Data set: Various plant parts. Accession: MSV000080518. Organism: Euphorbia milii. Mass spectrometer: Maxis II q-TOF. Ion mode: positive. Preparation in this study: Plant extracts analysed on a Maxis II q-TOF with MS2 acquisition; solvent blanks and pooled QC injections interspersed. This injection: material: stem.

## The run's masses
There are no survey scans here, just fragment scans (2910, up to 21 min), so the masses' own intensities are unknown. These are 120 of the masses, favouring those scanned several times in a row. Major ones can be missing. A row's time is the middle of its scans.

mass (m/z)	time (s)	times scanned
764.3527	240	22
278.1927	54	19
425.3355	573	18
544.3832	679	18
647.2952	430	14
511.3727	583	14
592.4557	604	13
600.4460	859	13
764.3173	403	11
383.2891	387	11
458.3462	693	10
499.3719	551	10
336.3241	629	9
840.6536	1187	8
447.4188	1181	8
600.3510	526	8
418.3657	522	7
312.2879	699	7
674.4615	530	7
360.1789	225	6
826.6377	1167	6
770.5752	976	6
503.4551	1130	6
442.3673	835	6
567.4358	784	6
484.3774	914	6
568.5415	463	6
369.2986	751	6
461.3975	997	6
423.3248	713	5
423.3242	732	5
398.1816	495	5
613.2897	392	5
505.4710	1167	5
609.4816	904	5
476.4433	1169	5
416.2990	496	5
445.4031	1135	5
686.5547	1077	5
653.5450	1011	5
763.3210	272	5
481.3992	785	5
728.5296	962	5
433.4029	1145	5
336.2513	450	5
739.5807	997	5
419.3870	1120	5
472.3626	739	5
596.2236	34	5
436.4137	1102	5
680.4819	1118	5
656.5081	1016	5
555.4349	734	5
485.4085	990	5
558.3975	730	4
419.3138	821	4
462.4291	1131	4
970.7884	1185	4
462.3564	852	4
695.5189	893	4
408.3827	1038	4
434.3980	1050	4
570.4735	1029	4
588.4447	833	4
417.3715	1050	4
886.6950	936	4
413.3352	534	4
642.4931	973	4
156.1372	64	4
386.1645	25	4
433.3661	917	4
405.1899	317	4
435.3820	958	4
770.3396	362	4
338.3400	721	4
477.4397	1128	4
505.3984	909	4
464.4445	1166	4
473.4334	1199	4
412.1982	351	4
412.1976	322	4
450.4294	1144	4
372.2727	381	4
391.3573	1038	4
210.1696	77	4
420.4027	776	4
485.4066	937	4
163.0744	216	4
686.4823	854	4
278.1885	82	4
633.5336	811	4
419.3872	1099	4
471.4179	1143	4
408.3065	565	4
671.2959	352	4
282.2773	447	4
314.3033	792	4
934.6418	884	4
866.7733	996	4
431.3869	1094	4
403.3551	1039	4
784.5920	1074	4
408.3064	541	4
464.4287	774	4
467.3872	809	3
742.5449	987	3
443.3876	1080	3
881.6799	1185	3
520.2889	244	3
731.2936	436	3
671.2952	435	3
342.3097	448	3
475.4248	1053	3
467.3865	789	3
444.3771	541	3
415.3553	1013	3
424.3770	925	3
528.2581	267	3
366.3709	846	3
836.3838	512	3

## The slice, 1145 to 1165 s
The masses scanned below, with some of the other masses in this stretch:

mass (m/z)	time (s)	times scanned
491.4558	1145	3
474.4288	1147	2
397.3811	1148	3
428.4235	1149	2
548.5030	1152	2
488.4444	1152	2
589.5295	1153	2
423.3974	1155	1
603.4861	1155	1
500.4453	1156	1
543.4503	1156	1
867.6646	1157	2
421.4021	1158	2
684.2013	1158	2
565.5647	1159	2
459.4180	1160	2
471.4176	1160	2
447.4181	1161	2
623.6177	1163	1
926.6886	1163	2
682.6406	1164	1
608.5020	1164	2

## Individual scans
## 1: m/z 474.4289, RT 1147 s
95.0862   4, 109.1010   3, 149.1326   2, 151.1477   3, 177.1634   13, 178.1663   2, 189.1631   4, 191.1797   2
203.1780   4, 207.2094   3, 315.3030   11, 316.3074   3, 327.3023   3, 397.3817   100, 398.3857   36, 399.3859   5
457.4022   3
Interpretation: C31H56NO2+; most likely C31H52O2 as [M+NH4]+. No structure assigned. This scan alone may not settle the call.

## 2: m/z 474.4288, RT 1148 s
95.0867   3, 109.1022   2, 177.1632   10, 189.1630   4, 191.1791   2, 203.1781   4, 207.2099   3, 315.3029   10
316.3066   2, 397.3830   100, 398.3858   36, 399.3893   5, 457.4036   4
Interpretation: C31H56NO2+; most likely C31H52O2 as [M+NH4]+. No structure assigned. This scan alone may not settle the call.

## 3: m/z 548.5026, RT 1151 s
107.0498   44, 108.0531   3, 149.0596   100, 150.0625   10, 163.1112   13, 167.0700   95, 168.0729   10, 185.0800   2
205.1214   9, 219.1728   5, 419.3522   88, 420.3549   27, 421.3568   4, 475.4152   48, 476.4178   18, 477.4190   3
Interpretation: Fragment formulas: 419.3522 C27H47O3+, 167.0700 C9H11O3+, 149.0596 C9H9O2+. Likely Irganox 1076, CCCCCCCCCCCCCCCCCCOC(=O)CCc1cc(C(C)(C)C)c(O)c(C(C)(C)C)c1 or a close isomer (C35H62O3, [M+NH4]+). Class: Fatty Acyls.

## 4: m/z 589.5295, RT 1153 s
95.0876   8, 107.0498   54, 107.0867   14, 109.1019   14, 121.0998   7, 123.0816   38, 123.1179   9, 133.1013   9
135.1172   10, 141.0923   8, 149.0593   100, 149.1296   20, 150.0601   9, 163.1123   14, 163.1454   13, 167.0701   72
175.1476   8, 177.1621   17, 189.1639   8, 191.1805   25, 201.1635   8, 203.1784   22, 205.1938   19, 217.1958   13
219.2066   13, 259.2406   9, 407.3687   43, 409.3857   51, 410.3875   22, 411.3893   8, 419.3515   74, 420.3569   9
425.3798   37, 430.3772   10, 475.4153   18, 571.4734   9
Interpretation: Low-mass fragments fit 141.0923 C8H13O2+, 135.1172 C10H15+, 123.1179 C9H15+, 109.1019 C8H13+, 107.0867 C8H11+.

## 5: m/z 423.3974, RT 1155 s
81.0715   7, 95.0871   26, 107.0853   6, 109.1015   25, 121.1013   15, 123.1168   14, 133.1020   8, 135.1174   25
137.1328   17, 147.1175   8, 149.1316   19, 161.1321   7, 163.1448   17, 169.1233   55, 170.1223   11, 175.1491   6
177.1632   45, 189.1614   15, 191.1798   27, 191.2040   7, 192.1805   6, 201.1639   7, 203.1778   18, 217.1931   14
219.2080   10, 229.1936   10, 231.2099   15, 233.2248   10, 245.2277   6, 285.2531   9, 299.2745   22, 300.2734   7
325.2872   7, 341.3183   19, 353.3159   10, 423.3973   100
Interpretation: Tentative composition C31H51+. This scan alone may not settle the call.

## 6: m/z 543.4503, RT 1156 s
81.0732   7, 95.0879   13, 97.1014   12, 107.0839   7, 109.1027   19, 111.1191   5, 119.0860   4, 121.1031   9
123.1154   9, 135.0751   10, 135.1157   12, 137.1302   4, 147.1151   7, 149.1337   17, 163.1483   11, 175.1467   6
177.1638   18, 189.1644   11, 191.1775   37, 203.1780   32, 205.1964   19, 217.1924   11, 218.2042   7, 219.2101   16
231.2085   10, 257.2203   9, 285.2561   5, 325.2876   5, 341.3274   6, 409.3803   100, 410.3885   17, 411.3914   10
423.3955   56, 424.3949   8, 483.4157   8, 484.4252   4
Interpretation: Tentative formulas, best first: C34H59N2O3+, score 0.25. Low-mass fragments fit 149.1337 C11H17+, 109.1027 C8H13+, 97.1014 C7H13+.

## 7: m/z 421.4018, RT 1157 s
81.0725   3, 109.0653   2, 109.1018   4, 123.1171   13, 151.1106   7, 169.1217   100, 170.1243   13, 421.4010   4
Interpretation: Tentative formulas, best first: C28H53O2+, score 0.70. Low-mass fragments fit 123.1171 C9H15+.

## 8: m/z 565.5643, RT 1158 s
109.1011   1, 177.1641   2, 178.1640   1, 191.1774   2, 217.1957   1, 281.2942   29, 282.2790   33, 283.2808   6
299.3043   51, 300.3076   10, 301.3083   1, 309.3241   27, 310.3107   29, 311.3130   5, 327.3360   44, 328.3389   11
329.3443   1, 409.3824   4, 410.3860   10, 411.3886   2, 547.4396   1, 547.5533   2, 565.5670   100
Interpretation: Fragment formulas: 327.3360 C20H43N2O+, 299.3043 C18H39N2O+, 282.2790 C18H36NO+. Likely N-[2-(hexadecanoylamino)ethyl]octadecanamide, CCCCCCCCCCCCCCCCCC(=O)NCCNC(=O)CCCCCCCCCCCCCCC or a close isomer (C36H72N2O2, [M+H]+).

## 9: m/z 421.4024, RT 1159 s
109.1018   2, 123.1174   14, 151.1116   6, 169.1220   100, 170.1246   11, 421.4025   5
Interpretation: Tentative formulas, best first: C28H53O2+, score 0.78. If C28H53O2+: peaks explained: 169.1220 C10H17O2+, 151.1116 C10H15O+, 123.1174 C9H15+.

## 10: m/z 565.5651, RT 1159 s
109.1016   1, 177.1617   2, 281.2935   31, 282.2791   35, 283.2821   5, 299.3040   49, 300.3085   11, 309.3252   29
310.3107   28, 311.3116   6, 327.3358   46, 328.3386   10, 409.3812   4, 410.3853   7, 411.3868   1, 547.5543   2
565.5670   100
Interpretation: Peaks explained: 327.3358 C20H43N2O+, 299.3040 C18H39N2O+, 282.2791 C18H36NO+, 281.2935 C18H37N2+. Likely N-[2-(hexadecanoylamino)ethyl]octadecanamide, CCCCCCCCCCCCCCCCCC(=O)NCCNC(=O)CCCCCCCCCCCCCCC or a close isomer (C36H72N2O2, [M+H]+).

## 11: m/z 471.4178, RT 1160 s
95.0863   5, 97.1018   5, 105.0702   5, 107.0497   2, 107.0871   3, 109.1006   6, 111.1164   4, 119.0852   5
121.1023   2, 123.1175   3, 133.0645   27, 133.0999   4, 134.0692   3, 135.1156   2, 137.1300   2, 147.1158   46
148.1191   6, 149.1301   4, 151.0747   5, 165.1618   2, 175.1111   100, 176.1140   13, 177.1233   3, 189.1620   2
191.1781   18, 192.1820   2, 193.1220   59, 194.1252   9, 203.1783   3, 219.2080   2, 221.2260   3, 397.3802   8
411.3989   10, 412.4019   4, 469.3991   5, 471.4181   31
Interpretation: Tentative formulas, best first: C32H55O2+, score 0.67. If C32H55O2+: peaks explained: 411.3989 C30H51+, 193.1220 C12H17O2+, 191.1781 C14H23+, 175.1111 C12H15O+, 147.1158 C11H15+, 133.0645 C9H9O+.

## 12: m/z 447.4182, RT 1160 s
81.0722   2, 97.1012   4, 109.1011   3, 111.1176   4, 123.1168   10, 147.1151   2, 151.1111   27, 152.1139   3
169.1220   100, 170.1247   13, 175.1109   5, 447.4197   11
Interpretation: Tentative formulas, best first: C30H55O2+, score 0.68. If C30H55O2+: assigned product ions: 175.1109 C12H15O+, 169.1220 C10H17O2+, 151.1111 C10H15O+, 123.1168 C9H15+, 97.1012 C7H13+.

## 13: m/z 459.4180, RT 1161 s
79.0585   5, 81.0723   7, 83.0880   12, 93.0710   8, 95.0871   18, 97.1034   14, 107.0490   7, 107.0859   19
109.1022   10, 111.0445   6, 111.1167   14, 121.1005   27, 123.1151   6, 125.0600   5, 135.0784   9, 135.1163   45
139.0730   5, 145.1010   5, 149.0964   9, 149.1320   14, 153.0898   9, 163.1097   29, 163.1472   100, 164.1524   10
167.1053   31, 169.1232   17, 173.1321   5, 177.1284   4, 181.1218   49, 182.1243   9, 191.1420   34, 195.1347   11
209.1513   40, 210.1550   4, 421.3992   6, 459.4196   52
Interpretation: Tentative formulas, best first: C31H55O2+, score 0.71. If C31H55O2+: fragment formulas: 209.1513 C13H21O2+, 191.1420 C13H19O+, 181.1218 C11H17O2+, 167.1053 C10H15O2+, 163.1472 C12H19+, 135.1163 C10H15+.

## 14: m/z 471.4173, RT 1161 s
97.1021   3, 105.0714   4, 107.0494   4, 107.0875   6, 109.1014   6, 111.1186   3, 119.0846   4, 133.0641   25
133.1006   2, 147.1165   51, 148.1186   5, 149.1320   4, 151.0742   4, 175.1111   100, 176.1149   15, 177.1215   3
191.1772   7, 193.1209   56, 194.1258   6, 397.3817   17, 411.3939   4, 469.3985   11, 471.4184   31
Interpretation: Tentative formulas, best first: C32H55O2+, score 0.63. If C32H55O2+: assigned product ions: 193.1209 C12H17O2+, 175.1111 C12H15O+, 147.1165 C11H15+.

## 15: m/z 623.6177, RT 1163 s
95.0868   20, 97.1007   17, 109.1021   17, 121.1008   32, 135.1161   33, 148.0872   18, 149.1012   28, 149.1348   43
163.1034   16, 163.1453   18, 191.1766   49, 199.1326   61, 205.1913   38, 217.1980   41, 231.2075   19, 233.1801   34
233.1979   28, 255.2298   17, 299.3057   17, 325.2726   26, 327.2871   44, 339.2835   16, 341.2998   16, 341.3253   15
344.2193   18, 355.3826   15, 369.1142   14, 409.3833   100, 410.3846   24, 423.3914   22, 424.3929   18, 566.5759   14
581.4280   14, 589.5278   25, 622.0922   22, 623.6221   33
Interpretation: Low-mass fragments fit 109.1021 C8H13+, 97.1007 C7H13+, 95.0868 C7H11+.

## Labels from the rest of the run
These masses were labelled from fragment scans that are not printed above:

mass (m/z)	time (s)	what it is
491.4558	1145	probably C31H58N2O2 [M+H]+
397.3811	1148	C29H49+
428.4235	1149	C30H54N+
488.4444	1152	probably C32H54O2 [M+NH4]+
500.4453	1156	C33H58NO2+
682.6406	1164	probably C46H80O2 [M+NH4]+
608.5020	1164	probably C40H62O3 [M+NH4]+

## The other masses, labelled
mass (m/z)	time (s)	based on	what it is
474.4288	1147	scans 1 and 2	probably C31H52O2 [M+NH4]+
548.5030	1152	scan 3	likely Irganox 1076 or an isomer, C35H62O3 [M+NH4]+, usually a lab contaminant
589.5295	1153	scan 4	unknown
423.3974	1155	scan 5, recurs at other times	tentatively C31H51+ (perhaps background, or a peak's tail)
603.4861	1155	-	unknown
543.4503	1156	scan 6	unknown
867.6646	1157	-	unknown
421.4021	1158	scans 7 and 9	unknown
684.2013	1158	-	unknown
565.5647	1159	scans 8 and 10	likely N-[2-(hexadecanoylamino)ethyl]octadecanamide or an isomer, C36H72N2O2 [M+H]+, usually a lab contaminant
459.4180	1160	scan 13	unknown
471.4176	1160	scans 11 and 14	unknown
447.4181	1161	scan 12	unknown
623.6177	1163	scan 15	unknown
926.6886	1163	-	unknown